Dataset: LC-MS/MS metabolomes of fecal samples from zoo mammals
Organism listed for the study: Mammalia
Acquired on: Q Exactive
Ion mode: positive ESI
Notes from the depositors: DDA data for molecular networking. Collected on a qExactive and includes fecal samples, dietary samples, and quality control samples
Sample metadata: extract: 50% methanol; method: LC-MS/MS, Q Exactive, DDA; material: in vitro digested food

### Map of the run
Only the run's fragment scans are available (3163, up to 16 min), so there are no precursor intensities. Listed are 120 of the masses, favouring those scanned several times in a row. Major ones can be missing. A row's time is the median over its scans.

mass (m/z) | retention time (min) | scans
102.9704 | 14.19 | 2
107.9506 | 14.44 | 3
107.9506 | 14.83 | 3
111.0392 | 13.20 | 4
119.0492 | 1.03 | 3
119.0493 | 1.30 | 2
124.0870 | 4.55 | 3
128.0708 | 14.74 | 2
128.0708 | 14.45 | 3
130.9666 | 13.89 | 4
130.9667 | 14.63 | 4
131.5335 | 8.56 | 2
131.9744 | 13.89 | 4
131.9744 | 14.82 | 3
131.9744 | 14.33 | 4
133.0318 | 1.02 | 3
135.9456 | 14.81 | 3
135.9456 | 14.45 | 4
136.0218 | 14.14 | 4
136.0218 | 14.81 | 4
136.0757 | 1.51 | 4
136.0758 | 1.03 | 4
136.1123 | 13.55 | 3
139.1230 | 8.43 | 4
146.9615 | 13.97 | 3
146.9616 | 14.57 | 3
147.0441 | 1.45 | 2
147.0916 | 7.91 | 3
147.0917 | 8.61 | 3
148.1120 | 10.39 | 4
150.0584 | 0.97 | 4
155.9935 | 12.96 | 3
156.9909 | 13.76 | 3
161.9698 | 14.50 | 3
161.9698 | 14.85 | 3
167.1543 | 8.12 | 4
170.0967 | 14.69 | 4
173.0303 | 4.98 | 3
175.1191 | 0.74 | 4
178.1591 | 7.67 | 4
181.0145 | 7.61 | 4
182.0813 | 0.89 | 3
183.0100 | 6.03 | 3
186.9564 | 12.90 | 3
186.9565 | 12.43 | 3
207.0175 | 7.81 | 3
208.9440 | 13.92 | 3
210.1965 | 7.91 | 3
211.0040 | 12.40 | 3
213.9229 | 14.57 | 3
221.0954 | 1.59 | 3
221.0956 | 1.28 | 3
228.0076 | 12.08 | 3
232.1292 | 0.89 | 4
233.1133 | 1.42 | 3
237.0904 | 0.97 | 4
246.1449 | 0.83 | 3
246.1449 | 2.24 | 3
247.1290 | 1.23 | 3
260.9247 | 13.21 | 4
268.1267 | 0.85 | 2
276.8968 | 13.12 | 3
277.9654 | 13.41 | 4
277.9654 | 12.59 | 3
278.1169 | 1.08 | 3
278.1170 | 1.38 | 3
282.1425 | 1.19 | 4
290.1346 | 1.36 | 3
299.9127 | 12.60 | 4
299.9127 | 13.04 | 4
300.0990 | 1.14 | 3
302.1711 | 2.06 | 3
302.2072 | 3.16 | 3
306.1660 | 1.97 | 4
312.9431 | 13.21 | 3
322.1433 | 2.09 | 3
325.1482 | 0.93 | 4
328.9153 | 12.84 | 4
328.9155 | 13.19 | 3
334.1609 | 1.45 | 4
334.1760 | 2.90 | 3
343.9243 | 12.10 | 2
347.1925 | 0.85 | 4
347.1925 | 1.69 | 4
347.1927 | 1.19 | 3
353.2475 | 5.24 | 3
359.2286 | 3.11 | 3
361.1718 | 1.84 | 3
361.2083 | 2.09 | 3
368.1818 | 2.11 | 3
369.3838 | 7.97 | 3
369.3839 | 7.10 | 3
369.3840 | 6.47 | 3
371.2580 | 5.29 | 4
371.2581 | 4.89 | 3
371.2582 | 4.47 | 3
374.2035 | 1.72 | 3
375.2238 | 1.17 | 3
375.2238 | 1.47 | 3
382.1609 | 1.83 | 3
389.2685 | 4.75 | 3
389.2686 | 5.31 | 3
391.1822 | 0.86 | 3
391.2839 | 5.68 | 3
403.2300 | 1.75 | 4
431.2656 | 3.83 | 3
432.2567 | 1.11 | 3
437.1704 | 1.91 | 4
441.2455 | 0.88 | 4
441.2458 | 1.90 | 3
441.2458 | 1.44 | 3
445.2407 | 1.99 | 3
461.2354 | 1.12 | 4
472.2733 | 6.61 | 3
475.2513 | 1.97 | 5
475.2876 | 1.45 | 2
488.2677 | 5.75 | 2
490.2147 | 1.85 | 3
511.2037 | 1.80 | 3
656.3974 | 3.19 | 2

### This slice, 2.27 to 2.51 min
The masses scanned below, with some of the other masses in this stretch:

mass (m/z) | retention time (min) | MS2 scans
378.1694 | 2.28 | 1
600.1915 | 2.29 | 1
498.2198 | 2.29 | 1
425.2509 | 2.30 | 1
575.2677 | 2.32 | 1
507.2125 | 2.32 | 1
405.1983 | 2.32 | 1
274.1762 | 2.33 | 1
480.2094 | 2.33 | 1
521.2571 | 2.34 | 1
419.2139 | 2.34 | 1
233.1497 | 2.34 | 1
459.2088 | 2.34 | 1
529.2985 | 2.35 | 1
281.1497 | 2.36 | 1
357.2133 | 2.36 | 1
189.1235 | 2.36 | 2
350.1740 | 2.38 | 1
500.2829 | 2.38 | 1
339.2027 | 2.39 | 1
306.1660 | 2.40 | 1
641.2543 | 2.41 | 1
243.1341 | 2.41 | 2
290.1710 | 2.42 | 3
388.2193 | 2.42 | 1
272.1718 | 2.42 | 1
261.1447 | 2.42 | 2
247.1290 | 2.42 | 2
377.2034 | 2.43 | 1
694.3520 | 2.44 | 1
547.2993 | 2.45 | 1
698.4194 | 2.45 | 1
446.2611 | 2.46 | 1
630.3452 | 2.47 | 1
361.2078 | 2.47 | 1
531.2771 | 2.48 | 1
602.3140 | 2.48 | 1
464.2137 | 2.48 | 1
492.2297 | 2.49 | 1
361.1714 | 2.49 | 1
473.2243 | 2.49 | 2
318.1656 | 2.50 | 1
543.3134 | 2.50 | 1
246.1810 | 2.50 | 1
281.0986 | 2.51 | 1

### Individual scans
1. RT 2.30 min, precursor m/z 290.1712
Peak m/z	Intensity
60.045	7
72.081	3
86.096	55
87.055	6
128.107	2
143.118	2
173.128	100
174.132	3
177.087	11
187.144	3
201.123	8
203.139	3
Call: Ion C12H24N3O5+, likely [M+H]+ of C12H23N3O5; structure open. Likely class: Polypeptides.
Peak assignments: 201.123 C9H17N2O3+ (C3H7NO2 lost); 177.087 C6H13N2O4+ (C6H11NO lost); 173.128 C8H17N2O2+ (C4H7NO3 lost); 87.055 C3H7N2O+; 86.096 C5H12N+; 60.045 C2H6NO+
Structure candidates for C12H23N3O5 [M+H]+, most likely first: Ile-Ser-Ala, CCC(C)C(N)C(=O)NC(CO)C(=O)NC(C)C(=O)O 0.46; Leu-Ser-Ala, CC(C)CC(N)C(=O)NC(CO)C(=O)NC(C)C(=O)O 0.09; something else 0.45

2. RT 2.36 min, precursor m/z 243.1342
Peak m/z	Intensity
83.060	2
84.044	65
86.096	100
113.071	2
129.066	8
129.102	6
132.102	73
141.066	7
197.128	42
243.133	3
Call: Ion formula C11H19N2O4+; adduct and structure open. Likely class: Carboxylic acids and derivatives.
Peak assignments: 243.133 C11H19N2O4+ (precursor); 197.128 C10H17N2O2+ (CH2O2 lost); 141.066 C6H9N2O2+ (C5H10O2 lost); 132.102 C6H14NO2+ (C5H5NO2 lost); 129.102 C6H13N2O+ (C5H6O3 lost); 129.066 C5H9N2O2+ (C6H10O2 lost); 86.096 C5H12N+ (C6H7NO4 lost); 84.044 C4H6NO+ (C7H13NO3 lost)

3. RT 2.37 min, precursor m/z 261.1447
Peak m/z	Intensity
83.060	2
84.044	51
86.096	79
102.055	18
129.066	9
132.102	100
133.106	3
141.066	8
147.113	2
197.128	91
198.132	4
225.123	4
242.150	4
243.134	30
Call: Ion C11H21N2O5+, likely [M+H]+ of C11H20N2O5; structure open. Likely class: Carboxylic acids and derivatives.
Peak assignments: 243.134 C11H19N2O4+ (H2O lost); 197.128 C10H17N2O2+ (CH2O2 + H2O lost); 141.066 C6H9N2O2+ (C5H12O3 lost); 132.102 C6H14NO2+ (C5H7NO3 lost); 129.066 C5H9N2O2+ (C6H12O3 lost); 102.055 C4H8NO2+ (C7H13NO3 lost); 86.096 C5H12N+ (C6H9NO5 lost); 84.044 C4H6NO+ (C7H15NO4 lost)
Structure candidates for C11H20N2O5 [M+H]+, most likely first: glutamylisoleucine, CCC(C)C(NC(=O)C(N)CCC(=O)O)C(=O)O 0.43; Glu-Leu, CC(C)CC(NC(=O)C(N)CCC(=O)O)C(=O)O 0.03; gamma-Glu-Ile, CCC(C)C(NC(=O)CCC(N)C(=O)O)C(=O)O 0.03; something else 0.51

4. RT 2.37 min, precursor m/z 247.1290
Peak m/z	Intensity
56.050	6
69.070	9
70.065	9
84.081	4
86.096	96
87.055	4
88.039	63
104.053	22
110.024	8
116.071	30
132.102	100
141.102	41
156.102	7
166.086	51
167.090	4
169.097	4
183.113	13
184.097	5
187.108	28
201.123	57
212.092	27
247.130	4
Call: Ion C10H19N2O5+, likely [M+H]+ of C10H18N2O5; structure open. Likely class: Carboxylic acids and derivatives.
Peak assignments: 247.130 C10H19N2O5+ (precursor); 212.092 C10H14NO4+ (H2O + NH3 lost); 201.123 C9H17N2O3+ (CH2O2 lost); 187.108 C8H15N2O3+ (C2H4O2 lost); 184.097 C9H14NO3+ (CH5NO2 lost); 183.113 C9H15N2O2+ (CH2O2 + H2O lost); 166.086 C9H12NO2+; 156.102 C8H14NO2+ (C2H5NO3 lost); 141.102 C7H13N2O+ (C3H6O4 lost); 132.102 C6H14NO2+ (C4H5NO3 lost); 116.071 C5H10NO2+ (C5H9NO3 lost); 110.024 C5H4NO2+; 88.039 C3H6NO2+ (C7H13NO3 lost); 87.055 C3H7N2O+ (C7H12O4 lost); 86.096 C5H12N+ (C5H7NO5 lost); 84.081 C5H10N+ (C5H9NO5 lost); 70.065 C4H8N+ (C6H11NO5 lost); 69.070 C5H9+ (C5H10N2O5 lost); 56.050 C3H6N+ (C7H13NO5 lost)
Structure candidates for C10H18N2O5 [M+H]+, most likely first: Asp-Ile, CCC(C)C(NC(=O)C(N)CC(=O)O)C(=O)O 0.23; aspartylleucine, CC(C)CC(NC(=O)C(N)CC(=O)O)C(=O)O 0.15; something else 0.62

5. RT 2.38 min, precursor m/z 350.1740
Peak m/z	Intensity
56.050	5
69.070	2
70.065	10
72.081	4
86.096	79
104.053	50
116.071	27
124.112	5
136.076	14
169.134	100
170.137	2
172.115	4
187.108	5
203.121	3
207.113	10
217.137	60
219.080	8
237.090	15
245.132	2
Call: Tentatively Leu-Met-Ser, CSCCC(NC(=O)C(N)CC(C)C)C(=O)NC(CO)C(=O)O or a related isomer (C14H27N3O5S, [M+H]+). Likely class: Polypeptides.
Peak assignments: 237.090 C8H17N2O4S+ (C6H11NO lost); 219.080 C8H15N2O3S+ (C6H13NO2 lost); 217.137 C10H21N2OS+ (C4H7NO4 lost); 207.113 C11H15N2O2+; 187.108 C8H15N2O3+ (C6H13NO2S lost); 169.134 C9H17N2O+ (C5H11NO4S lost); 136.076 C8H10NO+; 124.112 C8H14N+; 116.071 C5H10NO2+; 104.053 C4H10NS+; 86.096 C5H12N+; 70.065 C4H8N+; 56.050 C3H6N+

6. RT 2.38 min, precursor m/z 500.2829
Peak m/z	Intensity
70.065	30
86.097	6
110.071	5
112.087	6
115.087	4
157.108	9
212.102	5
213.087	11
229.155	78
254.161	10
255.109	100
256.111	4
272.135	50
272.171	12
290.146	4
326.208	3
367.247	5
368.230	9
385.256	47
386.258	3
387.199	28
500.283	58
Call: Ion C21H38N7O7+, likely [M+H]+ of C21H37N7O7; structure open.
Peak assignments: 500.283 C21H38N7O7+ (precursor); 387.199 C15H27N6O6+ (C6H11NO lost); 385.256 C17H33N6O4+ (C4H5NO3 lost); 368.230 C17H30N5O4+ (C4H8N2O3 lost); 272.171 C11H22N5O3+; 272.135 C10H18N5O4+; 255.109 C10H15N4O4+; 254.161 C11H20N5O2+; 229.155 C11H21N2O3+; 213.087 C9H13N2O4+; 212.102 C9H14N3O3+; 157.108 C6H13N4O+; 115.087 C5H11N2O+; 112.087 C5H10N3+; 110.071 C5H8N3+; 86.097 C5H12N+; 70.065 C4H8N+
Structure candidates for C21H37N7O7 [M+H]+, most likely first: CCC(C)C(NC(=O)C1CCCN1C(=O)C(CCCNC(=N)N)NC(=O)C(N)CC(=O)O)C(=O)O (in silico) 0.10; CC(C)CC(NC(=O)C1CCCN1C(=O)C(CCCNC(=N)N)NC(=O)C(N)CC(=O)O)C(=O)O (in silico) 0.06; something else 0.84

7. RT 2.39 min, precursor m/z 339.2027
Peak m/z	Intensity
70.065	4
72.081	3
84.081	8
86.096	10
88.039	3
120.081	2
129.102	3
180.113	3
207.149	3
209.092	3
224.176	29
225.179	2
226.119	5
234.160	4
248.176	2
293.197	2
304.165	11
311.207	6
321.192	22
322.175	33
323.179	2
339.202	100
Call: Ion formula C16H27N4O4+; adduct and structure open.
Peak assignments: 339.202 C16H27N4O4+ (precursor); 322.175 C16H24N3O4+ (NH3 lost); 321.192 C16H25N4O3+ (H2O lost); 311.207 C15H27N4O3+ (CO lost); 304.165 C16H22N3O3+ (H2O + NH3 lost); 293.197 C15H25N4O2+ (CH2O2 lost); 248.176 C14H22N3O+ (C2H5NO3 lost); 234.160 C13H20N3O+ (C3H7NO3 lost); 226.119 C10H16N3O3+ (C6H11NO lost); 224.176 C12H22N3O+ (C4H5NO3 lost); 209.092 C10H13N2O3+ (C6H14N2O lost); 207.149 C12H19N2O+ (C4H8N2O3 lost); 180.113 C9H14N3O+ (C7H13NO3 lost); 129.102 C6H13N2O+; 120.081 C8H10N+; 88.039 C3H6NO2+; 86.096 C5H12N+; 84.081 C5H10N+; 72.081 C4H10N+; 70.065 C4H8N+

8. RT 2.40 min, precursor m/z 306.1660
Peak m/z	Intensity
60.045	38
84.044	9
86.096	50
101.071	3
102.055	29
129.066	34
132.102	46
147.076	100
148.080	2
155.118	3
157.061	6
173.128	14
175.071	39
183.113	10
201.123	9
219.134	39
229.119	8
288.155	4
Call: Ion C12H24N3O6+, likely [M+H]+ of C12H23N3O6; structure open. Likely class: Polypeptides.
Peak assignments: 288.155 C12H22N3O5+ (H2O lost); 229.119 C10H17N2O4+ (C2H7NO2 lost); 219.134 C9H19N2O4+ (C3H5NO2 lost); 201.123 C9H17N2O3+ (C3H7NO3 lost); 183.113 C9H15N2O2+ (C3H9NO4 lost); 175.071 C6H11N2O4+ (C6H13NO2 lost); 173.128 C8H17N2O2+ (C4H7NO4 lost); 157.061 C6H9N2O3+ (C6H15NO3 lost); 147.076 C5H11N2O3+ (C7H13NO3 lost); 132.102 C6H14NO2+ (C6H10N2O4 lost); 129.066 C5H9N2O2+ (C7H15NO4 lost); 102.055 C4H8NO2+; 86.096 C5H12N+; 84.044 C4H6NO+; 60.045 C2H6NO+
Structure candidates for C12H23N3O6 [M+H]+, most likely first: Ser-Ser-Leu, CC(C)CC(NC(=O)C(CO)NC(=O)C(N)CO)C(=O)O 0.49; Ser-Ser-Ile, CCC(C)C(NC(=O)C(CO)NC(=O)C(N)CO)C(=O)O 0.10; something else 0.41

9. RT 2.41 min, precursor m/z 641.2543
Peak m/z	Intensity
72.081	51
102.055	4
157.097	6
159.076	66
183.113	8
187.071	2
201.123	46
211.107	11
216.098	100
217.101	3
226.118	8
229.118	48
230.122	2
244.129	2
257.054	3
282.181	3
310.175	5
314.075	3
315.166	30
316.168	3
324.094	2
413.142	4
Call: Ion formula probably C28H38N6NaO10+. Another ion of the same compound would help confirm this.
Peak assignments: 310.175 C15H24N3O4+; 229.118 C10H17N2O4+; 226.118 C10H16N3O3+; 216.098 C8H14N3O4+; 211.107 C10H15N2O3+; 201.123 C9H17N2O3+; 183.113 C9H15N2O2+; 159.076 C6H11N2O3+; 157.097 C7H13N2O2+; 72.081 C4H10N+

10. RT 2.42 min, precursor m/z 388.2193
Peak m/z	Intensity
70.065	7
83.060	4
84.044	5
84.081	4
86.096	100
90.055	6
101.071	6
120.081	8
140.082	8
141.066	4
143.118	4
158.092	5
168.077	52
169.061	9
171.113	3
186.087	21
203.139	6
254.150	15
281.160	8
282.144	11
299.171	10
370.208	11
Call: Ion C16H30N5O6+, likely [M+H]+ of C16H29N5O6; structure open. Likely class: Polypeptides.
Peak assignments: 370.208 C16H28N5O5+ (H2O lost); 299.171 C13H23N4O4+ (C3H7NO2 lost); 282.144 C13H20N3O4+ (C3H10N2O2 lost); 281.160 C13H21N4O3+ (C3H9NO3 lost); 254.150 C12H20N3O3+ (C4H10N2O3 lost); 203.139 C9H19N2O3+ (C7H11N3O3 lost); 186.087 C7H12N3O3+; 169.061 C7H9N2O3+; 168.077 C7H10N3O2+; 158.092 C6H12N3O2+; 143.118 C7H15N2O+; 140.082 C6H10N3O+; 120.081 C8H10N+; 101.071 C4H9N2O+; 90.055 C3H8NO2+; 86.096 C5H12N+; 84.044 C4H6NO+; 70.065 C4H8N+
Structure candidates for C16H29N5O6 [M+H]+, most likely first: CC(C)CC(NC(=O)CNC(=O)C(N)CCC(N)=O)C(=O)NC(C)C(=O)O (in silico) 0.07; CCC(C)C(NC(=O)CNC(=O)C(N)CCC(N)=O)C(=O)NC(C)C(=O)O (in silico) 0.04; something else 0.89

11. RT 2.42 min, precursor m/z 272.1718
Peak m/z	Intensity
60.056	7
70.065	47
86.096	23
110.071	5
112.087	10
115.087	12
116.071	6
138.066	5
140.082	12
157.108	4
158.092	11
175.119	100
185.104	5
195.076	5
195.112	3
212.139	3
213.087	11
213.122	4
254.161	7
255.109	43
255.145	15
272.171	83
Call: Tentatively Prolylarginine, N=C(N)NCCCC(NC(=O)C1CCCN1)C(=O)O or a related isomer (C11H21N5O3, [M+H]+). Likely class: Carboxylic acids and derivatives.
Peak assignments: 272.171 C11H22N5O3+ (precursor); 255.145 C11H19N4O3+ (NH3 lost); 254.161 C11H20N5O2+ (H2O lost); 185.104 C7H13N4O2+ (C4H9NO lost); 175.119 C6H15N4O2+ (C5H7NO lost); 158.092 C6H12N3O2+ (C5H10N2O lost); 140.082 C6H10N3O+ (C5H12N2O2 lost); 138.066 C6H8N3O+ (C5H14N2O2 lost); 116.071 C5H10NO2+ (C6H12N4O lost); 115.087 C5H11N2O+ (C6H11N3O2 lost); 112.087 C5H10N3+ (C6H12N2O3 lost); 110.071 C5H8N3+ (C6H14N2O3 lost); 86.096 C5H12N+ (C6H10N4O3 lost); 70.065 C4H8N+
Structure candidates for C11H21N5O3 [M+H]+, most likely first: Prolylarginine, N=C(N)NCCCC(NC(=O)C1CCCN1)C(=O)O 0.33; something else 0.67

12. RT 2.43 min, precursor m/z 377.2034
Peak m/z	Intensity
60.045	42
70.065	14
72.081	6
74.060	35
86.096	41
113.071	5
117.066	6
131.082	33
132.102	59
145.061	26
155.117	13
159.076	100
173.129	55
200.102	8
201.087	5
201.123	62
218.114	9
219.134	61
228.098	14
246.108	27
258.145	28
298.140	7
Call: Ion C15H29N4O7+, likely [M+H]+ of C15H28N4O7; structure open. Likely class: Polypeptides.
Peak assignments: 298.140 C13H20N3O5+; 258.145 C11H20N3O4+ (C4H9NO3 lost); 246.108 C9H16N3O5+ (C6H13NO2 lost); 228.098 C9H14N3O4+ (C6H15NO3 lost); 219.134 C9H19N2O4+ (C6H10N2O3 lost); 218.114 C8H16N3O4+ (C7H13NO3 lost); 201.123 C9H17N2O3+ (C6H12N2O4 lost); 201.087 C8H13N2O4+ (C7H16N2O3 lost); 200.102 C8H14N3O3+ (C7H15NO4 lost); 173.129 C8H17N2O2+; 159.076 C6H11N2O3+; 155.117 C8H15N2O+; 145.061 C5H9N2O3+; 132.102 C6H14NO2+; 131.082 C5H11N2O2+; 117.066 C4H9N2O2+; 113.071 C5H9N2O+; 86.096 C5H12N+; 74.060 C3H8NO+; 72.081 C4H10N+; 70.065 C4H8N+; 60.045 C2H6NO+

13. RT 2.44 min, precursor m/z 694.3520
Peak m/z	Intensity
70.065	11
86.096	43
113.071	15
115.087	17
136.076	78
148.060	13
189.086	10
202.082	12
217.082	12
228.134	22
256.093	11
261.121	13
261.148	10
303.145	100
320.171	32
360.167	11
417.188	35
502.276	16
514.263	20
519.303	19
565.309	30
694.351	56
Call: Neutral losses: C5H7NO3 to 565.309. Fragments with one fitting formula: 148.060 C5H10NO4+, 136.076 C8H10NO+, 115.087 C5H11N2O+, 113.071 C5H9N2O+, 86.096 C5H12N+, 70.065 C4H8N+. Possible markers: 136.076 (tyrosine immonium), 86.096 (leucine or isoleucine immonium). No confident formula. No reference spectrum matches.

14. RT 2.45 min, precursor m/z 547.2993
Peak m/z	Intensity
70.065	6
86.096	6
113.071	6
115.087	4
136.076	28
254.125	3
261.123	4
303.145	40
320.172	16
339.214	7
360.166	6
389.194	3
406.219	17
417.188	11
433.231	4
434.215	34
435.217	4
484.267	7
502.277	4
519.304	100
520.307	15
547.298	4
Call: Neutral losses: CO to 519.304. Fragments with one fitting formula: 136.076 C8H10NO+, 113.071 C5H9N2O+, 86.096 C5H12N+, 70.065 C4H8N+. Possible markers: 136.076 (tyrosine immonium). Candidate ion formulas, none certain: C27H44N2NaO8+, score 0.20. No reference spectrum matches.

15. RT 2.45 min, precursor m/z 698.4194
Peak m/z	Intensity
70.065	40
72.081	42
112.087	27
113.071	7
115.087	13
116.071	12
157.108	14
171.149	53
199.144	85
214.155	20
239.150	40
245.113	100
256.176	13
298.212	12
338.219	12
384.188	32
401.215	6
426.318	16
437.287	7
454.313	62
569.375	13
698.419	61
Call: Ion formula probably C31H56N9O9+.
Peak assignments: 698.419 C31H56N9O9+ (precursor); 569.375 C26H49N8O6+ (C5H7NO3 lost); 401.215 C16H29N6O6+; 384.188 C16H26N5O6+; 338.219 C16H28N5O3+; 298.212 C15H28N3O3+; 256.176 C11H22N5O2+; 245.113 C10H17N2O5+; 239.150 C11H19N4O2+; 214.155 C10H20N3O2+; 199.144 C10H19N2O2+; 171.149 C9H19N2O+; 157.108 C6H13N4O+; 116.071 C5H10NO2+; 115.087 C5H11N2O+; 113.071 C5H9N2O+; 112.087 C5H10N3+; 72.081 C4H10N+; 70.065 C4H8N+

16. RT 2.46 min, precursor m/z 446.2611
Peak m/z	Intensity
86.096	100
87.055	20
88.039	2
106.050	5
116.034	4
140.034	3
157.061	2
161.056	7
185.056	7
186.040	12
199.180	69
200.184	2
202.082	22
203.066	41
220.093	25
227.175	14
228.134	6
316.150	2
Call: Ion C19H36N5O7+, likely [M+H]+ of C19H35N5O7; structure open. Likely class: Polypeptides.
Peak assignments: 228.134 C10H18N3O3+; 227.175 C12H23N2O2+; 220.093 C7H14N3O5+; 203.066 C7H11N2O5+; 202.082 C7H12N3O4+; 199.180 C11H23N2O+; 186.040 C7H8NO5+; 185.056 C7H9N2O4+; 161.056 C5H9N2O4+; 106.050 C3H8NO3+; 87.055 C3H7N2O+; 86.096 C5H12N+

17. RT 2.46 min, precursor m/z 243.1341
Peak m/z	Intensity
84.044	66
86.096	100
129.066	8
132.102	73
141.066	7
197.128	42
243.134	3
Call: Appears at about the same time as scan 3, and together they fit one molecule, C11H20N2O5, as [M+H]+ there and [M+H-H2O]+ here. So this ion is probably C11H19N2O4+.
Peak assignments: 243.134 C11H19N2O4+ (precursor); 197.128 C10H17N2O2+ (CH2O2 lost); 141.066 C6H9N2O2+ (C5H10O2 lost); 132.102 C6H14NO2+ (C5H5NO2 lost); 129.066 C5H9N2O2+ (C6H10O2 lost); 86.096 C5H12N+ (C6H7NO4 lost); 84.044 C4H6NO+ (C7H13NO3 lost)

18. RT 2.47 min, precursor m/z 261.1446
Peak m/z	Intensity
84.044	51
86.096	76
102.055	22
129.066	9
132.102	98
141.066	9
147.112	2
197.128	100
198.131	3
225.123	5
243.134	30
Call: Ion formula C11H21N2O5+; adduct and structure open. Likely class: Carboxylic acids and derivatives.
Peak assignments: 243.134 C11H19N2O4+ (H2O lost); 225.123 C11H17N2O3+ (2 H2O lost); 197.128 C10H17N2O2+ (CH2O2 + H2O lost); 141.066 C6H9N2O2+ (C5H12O3 lost); 132.102 C6H14NO2+ (C5H7NO3 lost); 129.066 C5H9N2O2+ (C6H12O3 lost); 102.055 C4H8NO2+ (C7H13NO3 lost); 86.096 C5H12N+ (C6H9NO5 lost); 84.044 C4H6NO+ (C7H15NO4 lost)

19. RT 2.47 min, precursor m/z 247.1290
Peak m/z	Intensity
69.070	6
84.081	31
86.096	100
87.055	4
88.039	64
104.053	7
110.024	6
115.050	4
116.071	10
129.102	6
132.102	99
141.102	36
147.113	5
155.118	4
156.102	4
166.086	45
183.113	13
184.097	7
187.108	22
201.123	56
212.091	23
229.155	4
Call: C10H18N2O5, seen as [M+H]+. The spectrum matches aspartylleucine, CC(C)CC(NC(=O)C(N)CC(=O)O)C(=O)O (MSI level 2). No standard was run, so an isomer is possible. (Organic acids and derivatives / Carboxylic acids and derivatives).
Peak assignments: 212.091 C10H14NO4+ (H2O + NH3 lost); 201.123 C9H17N2O3+ (CH2O2 lost); 187.108 C8H15N2O3+ (C2H4O2 lost); 184.097 C9H14NO3+ (CH5NO2 lost); 183.113 C9H15N2O2+ (CH2O2 + H2O lost); 166.086 C9H12NO2+; 156.102 C8H14NO2+ (C2H5NO3 lost); 155.118 C8H15N2O+ (C2H4O4 lost); 141.102 C7H13N2O+ (C3H6O4 lost); 132.102 C6H14NO2+ (C4H5NO3 lost); 129.102 C6H13N2O+ (C4H6O4 lost); 116.071 C5H10NO2+ (C5H9NO3 lost); 115.050 C4H7N2O2+ (C6H12O3 lost); 110.024 C5H4NO2+; 88.039 C3H6NO2+ (C7H13NO3 lost); 87.055 C3H7N2O+ (C7H12O4 lost); 86.096 C5H12N+ (C5H7NO5 lost); 84.081 C5H10N+ (C5H9NO5 lost); 69.070 C5H9+ (C5H10N2O5 lost)

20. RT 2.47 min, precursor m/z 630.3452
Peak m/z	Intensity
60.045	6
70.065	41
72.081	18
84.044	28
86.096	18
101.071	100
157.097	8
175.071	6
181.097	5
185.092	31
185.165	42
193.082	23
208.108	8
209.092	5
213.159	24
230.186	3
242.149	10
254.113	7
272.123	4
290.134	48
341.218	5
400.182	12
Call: Ion formula probably C27H48N7O10+. Another ion of the same compound would help confirm this.
Peak assignments: 400.182 C16H26N5O7+; 341.218 C16H29N4O4+; 290.134 C11H20N3O6+; 254.113 C11H16N3O4+; 242.149 C11H20N3O3+; 213.159 C11H21N2O2+; 209.092 C10H13N2O3+; 208.108 C10H14N3O2+; 193.082 C6H13N2O5+; 185.165 C10H21N2O+; 185.092 C8H13N2O3+; 181.097 C9H13N2O2+; 175.071 C6H11N2O4+; 157.097 C7H13N2O2+; 101.071 C4H9N2O+; 86.096 C5H12N+; 84.044 C4H6NO+; 72.081 C4H10N+; 70.065 C4H8N+; 60.045 C2H6NO+

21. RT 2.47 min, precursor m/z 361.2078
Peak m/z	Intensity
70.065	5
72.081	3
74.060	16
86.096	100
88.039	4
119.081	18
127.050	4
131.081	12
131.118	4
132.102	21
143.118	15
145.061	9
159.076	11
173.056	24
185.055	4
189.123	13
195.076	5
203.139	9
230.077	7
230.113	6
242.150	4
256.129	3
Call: Ion formula probably C15H29N4O6+.
Peak assignments: 230.113 C9H16N3O4+ (C6H13NO2 lost); 230.077 C8H12N3O5+ (C7H17NO lost); 203.139 C9H19N2O3+ (C6H10N2O3 lost); 195.076 C9H11N2O3+; 189.123 C8H17N2O3+ (C7H12N2O3 lost); 173.056 C6H9N2O4+ (C9H20N2O2 lost); 159.076 C6H11N2O3+; 145.061 C5H9N2O3+; 143.118 C7H15N2O+; 132.102 C6H14NO2+; 131.118 C6H15N2O+; 131.081 C5H11N2O2+; 119.081 C4H11N2O2+; 86.096 C5H12N+; 74.060 C3H8NO+; 70.065 C4H8N+

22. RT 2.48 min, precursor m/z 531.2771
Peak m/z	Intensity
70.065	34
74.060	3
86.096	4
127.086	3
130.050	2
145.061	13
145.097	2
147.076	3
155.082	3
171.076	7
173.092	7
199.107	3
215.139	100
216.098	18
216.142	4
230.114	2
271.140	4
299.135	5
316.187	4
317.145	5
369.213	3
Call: Ion C22H39N6O9+, likely [M+H]+ of C22H38N6O9; structure open. Likely class: Carboxylic acids and derivatives.
Peak assignments: 317.145 C12H21N4O6+; 299.135 C12H19N4O5+; 216.098 C8H14N3O4+; 215.139 C10H19N2O3+; 173.092 C7H13N2O3+; 171.076 C7H11N2O3+; 145.061 C5H9N2O3+; 70.065 C4H8N+

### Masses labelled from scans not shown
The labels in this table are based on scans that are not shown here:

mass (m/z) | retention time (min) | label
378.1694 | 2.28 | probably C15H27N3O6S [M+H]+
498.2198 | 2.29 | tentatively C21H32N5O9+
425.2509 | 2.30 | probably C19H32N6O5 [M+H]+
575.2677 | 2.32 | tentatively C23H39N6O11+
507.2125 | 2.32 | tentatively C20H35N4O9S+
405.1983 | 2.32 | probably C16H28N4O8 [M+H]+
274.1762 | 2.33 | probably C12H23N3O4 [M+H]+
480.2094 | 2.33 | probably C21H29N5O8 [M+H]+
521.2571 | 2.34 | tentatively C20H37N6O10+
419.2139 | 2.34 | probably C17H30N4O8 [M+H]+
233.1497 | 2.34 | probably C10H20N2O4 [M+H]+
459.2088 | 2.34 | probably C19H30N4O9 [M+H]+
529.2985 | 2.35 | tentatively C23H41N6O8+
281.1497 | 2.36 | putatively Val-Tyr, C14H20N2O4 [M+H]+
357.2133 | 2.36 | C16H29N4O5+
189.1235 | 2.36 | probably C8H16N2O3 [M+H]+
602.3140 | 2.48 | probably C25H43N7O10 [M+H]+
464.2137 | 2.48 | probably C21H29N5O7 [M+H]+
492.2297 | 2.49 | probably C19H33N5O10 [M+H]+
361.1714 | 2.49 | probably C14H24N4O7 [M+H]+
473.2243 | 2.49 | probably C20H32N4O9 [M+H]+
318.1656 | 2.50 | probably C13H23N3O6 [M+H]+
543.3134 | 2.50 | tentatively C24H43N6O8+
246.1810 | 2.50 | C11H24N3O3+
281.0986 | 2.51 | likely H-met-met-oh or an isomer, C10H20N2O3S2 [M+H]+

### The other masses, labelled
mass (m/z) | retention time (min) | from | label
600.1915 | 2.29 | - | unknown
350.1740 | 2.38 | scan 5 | tentatively Leu-Met-Ser or an isomer, C14H27N3O5S [M+H]+
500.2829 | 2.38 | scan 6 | probably C21H37N7O7 [M+H]+
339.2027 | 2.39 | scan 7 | C16H27N4O4+
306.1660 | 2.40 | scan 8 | probably C12H23N3O6 [M+H]+
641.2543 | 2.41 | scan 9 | tentatively C28H38N6NaO10+
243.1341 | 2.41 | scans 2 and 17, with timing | probably [M+H-H2O]+ of the molecule that gives 261.1447 (C11H20N2O5)
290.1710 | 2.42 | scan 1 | probably C12H23N3O5 [M+H]+
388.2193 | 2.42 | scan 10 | probably C16H29N5O6 [M+H]+
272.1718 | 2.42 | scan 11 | tentatively Prolylarginine or an isomer, C11H21N5O3 [M+H]+
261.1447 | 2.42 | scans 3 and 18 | probably C11H20N2O5 [M+H]+
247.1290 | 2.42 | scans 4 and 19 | putatively aspartylleucine or an isomer, C10H18N2O5 [M+H]+
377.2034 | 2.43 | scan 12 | probably C15H28N4O7 [M+H]+
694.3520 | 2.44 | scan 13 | unknown
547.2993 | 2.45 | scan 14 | unknown
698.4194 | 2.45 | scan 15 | tentatively C31H56N9O9+
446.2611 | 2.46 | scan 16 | probably C19H35N5O7 [M+H]+
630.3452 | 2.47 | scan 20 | tentatively C27H48N7O10+
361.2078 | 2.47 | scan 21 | tentatively C15H29N4O6+
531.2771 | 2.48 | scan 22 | probably C22H38N6O9 [M+H]+

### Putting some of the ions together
- At 2.42 min, 2 masses probably come from one molecule, C11H20N2O5: 261.1447 [M+H]+ and 243.1341 [M+H-H2O]+.